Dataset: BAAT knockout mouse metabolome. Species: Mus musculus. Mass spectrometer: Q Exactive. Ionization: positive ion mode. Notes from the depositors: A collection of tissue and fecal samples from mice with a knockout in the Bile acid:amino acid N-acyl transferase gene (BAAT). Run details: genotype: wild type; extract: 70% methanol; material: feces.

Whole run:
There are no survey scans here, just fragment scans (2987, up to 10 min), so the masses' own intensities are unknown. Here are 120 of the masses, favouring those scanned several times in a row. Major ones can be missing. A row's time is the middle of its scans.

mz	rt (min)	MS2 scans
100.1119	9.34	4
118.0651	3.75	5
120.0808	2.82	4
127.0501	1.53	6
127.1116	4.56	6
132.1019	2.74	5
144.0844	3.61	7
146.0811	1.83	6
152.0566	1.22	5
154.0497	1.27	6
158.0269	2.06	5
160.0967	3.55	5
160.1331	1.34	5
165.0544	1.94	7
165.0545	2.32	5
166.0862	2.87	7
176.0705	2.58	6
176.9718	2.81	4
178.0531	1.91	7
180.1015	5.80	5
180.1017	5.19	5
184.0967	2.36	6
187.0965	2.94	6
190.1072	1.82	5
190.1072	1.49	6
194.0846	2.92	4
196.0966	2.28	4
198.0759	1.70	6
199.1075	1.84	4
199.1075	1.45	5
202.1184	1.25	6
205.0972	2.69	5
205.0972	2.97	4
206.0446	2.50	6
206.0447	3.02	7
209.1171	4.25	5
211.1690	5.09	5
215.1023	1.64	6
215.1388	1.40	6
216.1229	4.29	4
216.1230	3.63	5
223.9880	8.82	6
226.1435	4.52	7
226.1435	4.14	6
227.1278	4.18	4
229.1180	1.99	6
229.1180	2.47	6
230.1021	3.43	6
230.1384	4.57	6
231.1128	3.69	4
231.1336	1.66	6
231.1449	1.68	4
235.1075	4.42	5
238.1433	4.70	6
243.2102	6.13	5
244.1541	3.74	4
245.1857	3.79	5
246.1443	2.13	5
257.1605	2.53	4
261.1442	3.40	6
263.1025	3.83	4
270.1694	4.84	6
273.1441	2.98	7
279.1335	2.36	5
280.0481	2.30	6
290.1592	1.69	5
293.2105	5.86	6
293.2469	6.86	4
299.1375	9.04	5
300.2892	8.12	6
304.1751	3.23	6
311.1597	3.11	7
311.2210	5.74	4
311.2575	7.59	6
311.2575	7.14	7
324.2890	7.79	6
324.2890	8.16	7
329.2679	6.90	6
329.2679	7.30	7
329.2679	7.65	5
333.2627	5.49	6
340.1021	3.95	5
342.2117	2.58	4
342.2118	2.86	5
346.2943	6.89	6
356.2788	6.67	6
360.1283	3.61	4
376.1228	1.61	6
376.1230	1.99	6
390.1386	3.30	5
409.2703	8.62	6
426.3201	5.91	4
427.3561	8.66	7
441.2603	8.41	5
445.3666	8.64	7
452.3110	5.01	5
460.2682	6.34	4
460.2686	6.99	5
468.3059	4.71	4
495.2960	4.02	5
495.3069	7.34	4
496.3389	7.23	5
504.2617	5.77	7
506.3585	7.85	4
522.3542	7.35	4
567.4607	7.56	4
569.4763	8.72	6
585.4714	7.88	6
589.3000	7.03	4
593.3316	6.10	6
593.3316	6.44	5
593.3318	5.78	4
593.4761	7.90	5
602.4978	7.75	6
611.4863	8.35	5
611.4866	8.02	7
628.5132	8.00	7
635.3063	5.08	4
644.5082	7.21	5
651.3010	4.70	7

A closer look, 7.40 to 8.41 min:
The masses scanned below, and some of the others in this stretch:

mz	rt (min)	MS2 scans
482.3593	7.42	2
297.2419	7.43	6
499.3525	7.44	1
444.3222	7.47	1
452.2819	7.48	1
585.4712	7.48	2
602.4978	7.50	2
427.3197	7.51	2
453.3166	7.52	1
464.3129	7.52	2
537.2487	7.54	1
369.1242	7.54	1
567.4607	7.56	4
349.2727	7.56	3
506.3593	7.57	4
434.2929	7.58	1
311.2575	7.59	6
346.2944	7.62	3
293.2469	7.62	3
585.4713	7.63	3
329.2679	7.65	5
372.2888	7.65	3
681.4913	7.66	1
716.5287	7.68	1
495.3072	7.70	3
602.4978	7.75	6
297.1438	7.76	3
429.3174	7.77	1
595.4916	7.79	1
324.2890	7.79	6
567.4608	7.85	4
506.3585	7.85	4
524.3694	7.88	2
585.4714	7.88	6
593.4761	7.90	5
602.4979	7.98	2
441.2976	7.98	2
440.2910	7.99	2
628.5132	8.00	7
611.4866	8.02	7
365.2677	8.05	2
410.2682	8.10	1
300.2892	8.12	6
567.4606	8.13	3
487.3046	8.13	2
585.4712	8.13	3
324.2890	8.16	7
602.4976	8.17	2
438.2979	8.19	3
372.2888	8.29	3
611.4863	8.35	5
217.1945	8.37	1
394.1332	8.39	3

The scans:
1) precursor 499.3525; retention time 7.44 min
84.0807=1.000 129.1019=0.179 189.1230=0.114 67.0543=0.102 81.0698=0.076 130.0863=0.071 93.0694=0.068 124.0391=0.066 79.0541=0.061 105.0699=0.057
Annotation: Tentative composition C30H47N2O4+.
Peaks: 189.1230: C8H17N2O3+; 130.0863: C6H12NO2+; 129.1019: C6H13N2O+; 124.0391: C6H6NO2+; 105.0699: C8H9+; 93.0694: C7H9+; 84.0807: C5H10N+; 81.0698: C6H9+; 79.0541: C6H7+; 67.0543: C5H7+

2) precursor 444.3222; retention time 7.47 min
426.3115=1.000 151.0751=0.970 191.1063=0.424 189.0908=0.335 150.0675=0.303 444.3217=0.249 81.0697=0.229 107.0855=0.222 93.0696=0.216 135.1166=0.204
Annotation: Losses from the precursor: H2O to 426.3115. Ranked ion formulas (unconfirmed): C26H42N3O3+, score 0.70. The first would be C26H41N3O3 as [M+H]+. Assuming C26H42N3O3+: fragments: 426.3115 C26H40N3O2+, 191.1063 C12H15O2+, 189.0908 C12H13O2+, 151.0751 C9H11O2+, 135.1166 C10H15+, 107.0855 C8H11+, 93.0696 C7H9+, 81.0697 C6H9+.

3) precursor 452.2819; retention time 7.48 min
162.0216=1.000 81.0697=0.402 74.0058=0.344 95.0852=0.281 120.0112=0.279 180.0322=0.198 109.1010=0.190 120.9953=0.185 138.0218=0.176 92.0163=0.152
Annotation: Tentatively CC(=O)NC(CS(=O)CC=C(C)CCC=C(C)CCC=C(C)CCC=C(C)C)C(=O)O (C25H41NO4S, [M+H]+).
Ranked candidates for C25H41NO4S [M+H]+: CC(=O)NC(CS(=O)CC=C(C)CCC=C(C)CCC=C(C)CCC=C(C)C)C(=O)O 0.52; something else 0.48
Peaks: 180.0322: C5H10NO4S+; 162.0216: C5H8NO3S+; 138.0218: C3H8NO3S+; 120.9953: C3H5O3S+; 120.0112: C3H6NO2S+; 109.1010: C8H13+; 95.0852: C7H11+; 92.0163: C2H6NOS+; 81.0697: C6H9+; 74.0058: C2H4NS+

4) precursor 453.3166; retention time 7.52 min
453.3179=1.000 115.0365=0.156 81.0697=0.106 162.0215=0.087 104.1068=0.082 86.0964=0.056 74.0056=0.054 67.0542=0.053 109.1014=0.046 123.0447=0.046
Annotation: By mass alone: 109.1014 C8H13+, 104.1068 C5H14NO+, 86.0964 C5H12N+, 81.0697 C6H9+, 67.0542 C5H7+.

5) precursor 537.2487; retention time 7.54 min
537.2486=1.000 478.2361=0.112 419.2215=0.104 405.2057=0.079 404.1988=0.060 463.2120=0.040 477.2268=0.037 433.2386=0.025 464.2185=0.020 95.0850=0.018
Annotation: C32H33N4O4+; most likely C32H32N4O4 as [M+H]+. No structure assigned. Class: Tetrapyrroles and derivatives.
Ranked candidates for C32H32N4O4 [M+H]+: C=Cc1c(C)c2cc3cc(C)c(cc4nc(cc5nc(cc1[nH]2)C(C)=C5CCC(=O)O)C(CCC(=O)O)=C4C)[nH]3 0.26; CCC1=C(C)C2=CC3=NC(=CC4=NC(=CC5=NC(=CC1=N2)C(C)=C5)C(C)=C4CCC(=O)O)C(CCC(=O)O)=C3C 0.12; C=Cc1c(C)c2cc3nc(cc4[nH]c(cc5nc(cc1[nH]2)C(C)=C5CC)c(C)c4C(=O)O)C(CCC(=O)O)=C3C 0.03; something else 0.59
Peaks: 537.2486: C32H33N4O4+ precursor; 477.2268: C30H29N4O2+ loss of C2H4O2; 464.2185: C29H28N4O2+•; 463.2120: C29H27N4O2+ loss of C3H6O2; 433.2386: C29H29N4+; 95.0850: C7H11+

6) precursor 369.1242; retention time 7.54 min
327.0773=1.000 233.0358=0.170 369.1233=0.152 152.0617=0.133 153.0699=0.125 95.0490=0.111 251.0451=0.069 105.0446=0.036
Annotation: [M+H]+ of C21H21O4P; a weak lead is diphenyl (4-propan-2-ylphenyl) phosphate, CC(C)c1ccc(OP(=O)(Oc2ccccc2)Oc2ccccc2)cc1 or something close to it. Class: Organic phosphoric acids and derivatives.
Peaks: 369.1233: C21H22O4P+ precursor; 327.0773: C18H16O4P+ loss of C3H6; 233.0358: C12H10O3P+; 153.0699: C12H9+; 152.0617: C12H8+•; 95.0490: C6H7O+

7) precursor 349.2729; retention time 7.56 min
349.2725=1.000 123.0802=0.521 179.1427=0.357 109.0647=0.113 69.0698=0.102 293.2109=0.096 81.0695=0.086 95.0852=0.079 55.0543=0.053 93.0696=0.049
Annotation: [M+H]+ of C22H36O3; a weak lead is 12,15-Epoxy-13,14-dimethyleicosa-10,12,14-trienoic acid, CCCCCc1oc(C=CCCCCCCCCC(=O)O)c(C)c1C or something close to it.
Peaks: 349.2725: C22H37O3+ precursor; 293.2109: C18H29O3+ loss of C4H8; 179.1427: C12H19O+; 123.0802: C8H11O+; 109.0647: C7H9O+; 95.0852: C7H11+; 93.0696: C7H9+; 81.0695: C6H9+; 69.0698: C5H9+; 55.0543: C4H7+

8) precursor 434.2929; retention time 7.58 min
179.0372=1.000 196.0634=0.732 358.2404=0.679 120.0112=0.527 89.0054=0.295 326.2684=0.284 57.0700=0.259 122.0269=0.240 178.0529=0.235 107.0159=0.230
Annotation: [M+H]+ of C22H43NO5S; a weak lead is CCCCCCCCCCCCCCCC(=O)NC(CSCC(O)CO)C(=O)O or something close to it. Class: Carboxylic acids and derivatives.
Peaks: 358.2404: C19H36NO3S+ loss of C3H8O2; 326.2684: C19H36NO3+; 196.0634: C6H14NO4S+; 179.0372: C6H11O4S+; 178.0529: C6H12NO3S+; 122.0269: C3H8NO2S+; 120.0112: C3H6NO2S+; 107.0159: C3H7O2S+; 89.0054: C3H5OS+; 57.0700: C4H9+

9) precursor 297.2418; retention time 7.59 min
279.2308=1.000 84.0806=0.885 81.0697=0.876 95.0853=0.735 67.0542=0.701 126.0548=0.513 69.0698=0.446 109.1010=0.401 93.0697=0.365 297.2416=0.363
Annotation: Losses from the precursor: H2O to 279.2308. By mass alone: 109.1010 C8H13+, 95.0853 C7H11+, 93.0697 C7H9+, 84.0806 C5H10N+, 81.0697 C6H9+, 69.0698 C5H9+, 67.0542 C5H7+.

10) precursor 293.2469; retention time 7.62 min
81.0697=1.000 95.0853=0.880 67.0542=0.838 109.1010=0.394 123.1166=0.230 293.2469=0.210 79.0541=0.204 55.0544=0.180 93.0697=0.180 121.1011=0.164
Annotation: A weak lead: FA 18:3 methyl ester, C19H32O2, [M+H]+.
Peaks: 293.2469: C19H33O2+ precursor; 123.1166: C9H15+; 121.1011: C9H13+; 109.1010: C8H13+; 95.0853: C7H11+; 93.0697: C7H9+; 81.0697: C6H9+; 79.0541: C6H7+; 67.0542: C5H7+; 55.0544: C4H7+

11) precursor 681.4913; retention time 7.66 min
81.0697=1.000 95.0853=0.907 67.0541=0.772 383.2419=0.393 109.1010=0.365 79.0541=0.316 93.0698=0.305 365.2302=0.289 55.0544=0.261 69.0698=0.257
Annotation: Ranked ion formulas (unconfirmed): C39H69O9+, score 0.81. The first would be C39H68O9 as [M+H]+. Assuming C39H69O9+: assigned product ions: 383.2419 C21H35O6+, 365.2302 C21H33O5+, 109.1010 C8H13+, 95.0853 C7H11+, 93.0698 C7H9+, 81.0697 C6H9+, 79.0541 C6H7+, 69.0698 C5H9+, 67.0541 C5H7+, 55.0544 C4H7+.

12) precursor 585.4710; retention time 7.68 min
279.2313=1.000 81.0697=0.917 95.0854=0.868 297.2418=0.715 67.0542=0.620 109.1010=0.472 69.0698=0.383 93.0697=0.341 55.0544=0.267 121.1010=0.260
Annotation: Tentative composition C34H65O7+.
Peaks: 297.2418: C18H33O3+; 279.2313: C18H31O2+; 121.1010: C9H13+; 109.1010: C8H13+; 95.0854: C7H11+; 93.0697: C7H9+; 81.0697: C6H9+; 69.0698: C5H9+; 67.0542: C5H7+; 55.0544: C4H7+

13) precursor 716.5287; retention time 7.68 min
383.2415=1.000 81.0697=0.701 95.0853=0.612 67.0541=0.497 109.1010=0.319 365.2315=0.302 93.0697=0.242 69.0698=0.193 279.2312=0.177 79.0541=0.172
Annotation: Tentative composition C39H74NO10+.
Peaks: 383.2415: C21H35O6+; 365.2315: C21H33O5+; 279.2312: C18H31O2+; 109.1010: C8H13+; 95.0853: C7H11+; 93.0697: C7H9+; 81.0697: C6H9+; 79.0541: C6H7+; 69.0698: C5H9+; 67.0541: C5H7+

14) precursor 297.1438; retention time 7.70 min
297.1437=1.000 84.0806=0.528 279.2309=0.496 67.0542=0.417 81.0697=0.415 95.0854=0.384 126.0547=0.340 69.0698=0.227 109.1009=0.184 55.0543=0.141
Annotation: Tentative composition C14H21N2O5+.
Ranked candidates for C14H20N2O5 [M+H]+: CC(=O)NC(CCCCn1ccc(=O)c(O)c1C)C(=O)O (in silico) 0.09; CC(=O)NC(CCCCn1cc(O)c(=O)cc1C)C(=O)O (in silico) 0.04; something else 0.87
Peaks: 297.1437: C14H21N2O5+ precursor; 126.0547: C6H8NO2+; 109.1009: C8H13+; 95.0854: C7H11+; 84.0806: C5H10N+; 81.0697: C6H9+; 69.0698: C5H9+; 67.0542: C5H7+; 55.0543: C4H7+

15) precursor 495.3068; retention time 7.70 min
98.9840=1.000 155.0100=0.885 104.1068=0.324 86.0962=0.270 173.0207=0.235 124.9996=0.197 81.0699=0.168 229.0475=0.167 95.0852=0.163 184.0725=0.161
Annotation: By mass alone: 104.1068 C5H14NO+, 95.0852 C7H11+, 86.0962 C5H12N+, 81.0699 C6H9+.

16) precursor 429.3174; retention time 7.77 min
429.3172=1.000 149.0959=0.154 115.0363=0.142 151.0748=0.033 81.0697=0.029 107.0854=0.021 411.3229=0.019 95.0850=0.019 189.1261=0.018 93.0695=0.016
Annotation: Tentative composition C22H46NaO6+.
Peaks: 429.3172: C22H46NaO6+ precursor; 189.1261: C13H17O+; 151.0748: C9H11O2+; 149.0959: C10H13O+; 115.0363: C3H8NaO3+; 107.0854: C8H11+; 95.0850: C7H11+; 93.0695: C7H9+; 81.0697: C6H9+

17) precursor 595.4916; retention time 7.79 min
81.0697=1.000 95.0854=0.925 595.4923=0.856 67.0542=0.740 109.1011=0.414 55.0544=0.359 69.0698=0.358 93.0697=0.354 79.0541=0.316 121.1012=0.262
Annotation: Tentative composition C36H67O6+.
Peaks: 595.4923: C36H67O6+ precursor; 121.1012: C9H13+; 109.1011: C8H13+; 95.0854: C7H11+; 93.0697: C7H9+; 81.0697: C6H9+; 79.0541: C6H7+; 69.0698: C5H9+; 67.0542: C5H7+; 55.0544: C4H7+

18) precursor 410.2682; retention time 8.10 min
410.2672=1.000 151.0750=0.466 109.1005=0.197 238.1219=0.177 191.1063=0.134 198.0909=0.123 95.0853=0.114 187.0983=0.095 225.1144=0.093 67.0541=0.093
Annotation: Ranked ion formulas (unconfirmed): C26H36NO3+, score 0.90. The first would be C26H35NO3 as [M+H]+. Assuming C26H36NO3+: fragments: 238.1219 C16H16NO+, 198.0909 C13H12NO+, 191.1063 C12H15O2+, 151.0750 C9H11O2+, 109.1005 C8H13+, 95.0853 C7H11+, 67.0541 C5H7+.

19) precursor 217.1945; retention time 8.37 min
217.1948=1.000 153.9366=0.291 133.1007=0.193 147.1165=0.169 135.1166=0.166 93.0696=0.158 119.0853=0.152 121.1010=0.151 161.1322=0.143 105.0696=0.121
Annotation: Composition C16H25+; not identified further.
Peaks: 217.1948: C16H25+ precursor; 161.1322: C12H17+ loss of C4H8; 147.1165: C11H15+ loss of C5H10; 135.1166: C10H15+ loss of C6H10; 133.1007: C10H13+ loss of C6H12; 121.1010: C9H13+ loss of C7H12; 119.0853: C9H11+ loss of C7H14; 105.0696: C8H9+; 93.0696: C7H9+

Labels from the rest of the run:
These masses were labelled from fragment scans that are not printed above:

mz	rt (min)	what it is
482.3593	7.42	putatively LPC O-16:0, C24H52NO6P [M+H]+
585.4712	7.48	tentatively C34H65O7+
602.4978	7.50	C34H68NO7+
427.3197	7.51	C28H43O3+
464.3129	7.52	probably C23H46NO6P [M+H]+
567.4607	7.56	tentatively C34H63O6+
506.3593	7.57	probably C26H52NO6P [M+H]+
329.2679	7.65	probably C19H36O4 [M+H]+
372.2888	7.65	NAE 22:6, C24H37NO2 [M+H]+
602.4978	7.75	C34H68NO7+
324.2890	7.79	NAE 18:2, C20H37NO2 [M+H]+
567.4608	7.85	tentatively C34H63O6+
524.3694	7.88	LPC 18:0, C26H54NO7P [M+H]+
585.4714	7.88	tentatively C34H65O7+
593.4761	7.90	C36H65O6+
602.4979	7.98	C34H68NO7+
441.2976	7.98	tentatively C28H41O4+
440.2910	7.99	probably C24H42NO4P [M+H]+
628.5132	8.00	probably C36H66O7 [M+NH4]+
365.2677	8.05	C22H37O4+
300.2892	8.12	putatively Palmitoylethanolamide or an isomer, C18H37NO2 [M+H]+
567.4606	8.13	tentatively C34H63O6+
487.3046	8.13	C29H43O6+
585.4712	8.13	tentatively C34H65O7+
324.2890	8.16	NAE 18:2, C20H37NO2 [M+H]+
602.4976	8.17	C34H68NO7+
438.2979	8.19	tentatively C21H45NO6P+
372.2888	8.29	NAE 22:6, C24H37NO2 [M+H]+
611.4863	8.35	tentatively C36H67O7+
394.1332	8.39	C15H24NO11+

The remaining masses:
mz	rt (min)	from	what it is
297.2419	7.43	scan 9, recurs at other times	unlabelled (perhaps background, or a peak's tail)
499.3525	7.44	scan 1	tentatively C30H47N2O4+
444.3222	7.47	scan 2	unlabelled
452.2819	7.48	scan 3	tentatively CC(=O)NC(CS(=O)CC=C(C)CCC=C(C)CCC=C(C)CCC=C(C)C)C(=O)O, C25H41NO4S [M+H]+
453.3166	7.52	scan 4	unlabelled
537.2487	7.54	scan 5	probably C32H32N4O4 [M+H]+
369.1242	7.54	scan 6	tentatively diphenyl (4-propan-2-ylphenyl) phosphate or an isomer, C21H21O4P [M+H]+, usually a lab contaminant
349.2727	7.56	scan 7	tentatively 12,15-Epoxy-13,14-dimethyleicosa-10,12,14-trienoic acid or an isomer, C22H36O3 [M+H]+
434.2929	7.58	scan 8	tentatively CCCCCCCCCCCCCCCC(=O)NC(CSCC(O)CO)C(=O)O or an isomer, C22H43NO5S [M+H]+
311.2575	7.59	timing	probably [M+H-H2O]+ of the molecule that gives 329.2679 (C19H36O4)
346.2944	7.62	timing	probably [M+NH4]+ of the molecule that gives 329.2679 (C19H36O4)
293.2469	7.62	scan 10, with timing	tentatively FA 18:3 methyl ester, C19H32O2 [M+H]+, though it may just be [M+H-2H2O]+ of the molecule that gives 329.2679 (C19H36O4)
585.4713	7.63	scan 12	tentatively C34H65O7+
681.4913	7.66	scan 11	unlabelled
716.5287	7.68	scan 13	tentatively C39H74NO10+
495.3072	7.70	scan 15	unlabelled
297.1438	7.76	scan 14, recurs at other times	tentatively C14H21N2O5+ (perhaps background, or a peak's tail)
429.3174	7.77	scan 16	tentatively C22H46NaO6+
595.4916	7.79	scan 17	tentatively C36H67O6+
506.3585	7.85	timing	probably [M+H-H2O]+ of the molecule that gives 524.3694 (LPC 18:0)
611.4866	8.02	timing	probably [M+H]+ of the molecule that gives 628.5132 (C36H66O7)
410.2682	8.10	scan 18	unlabelled
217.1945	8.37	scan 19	C16H25+

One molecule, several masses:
- At 7.65 min, 3 masses probably come from one molecule, C19H36O4: 329.2679 [M+H]+, 346.2944 [M+NH4]+ and 311.2575 [M+H-H2O]+.
- At 7.88 min, 2 masses probably come from one molecule, LPC 18:0 (C26H54NO7P): 524.3694 [M+H]+ and 506.3585 [M+H-H2O]+.
- At 8.00 min, 2 masses probably come from one molecule, C36H66O7: 628.5132 [M+NH4]+ and 611.4866 [M+H]+.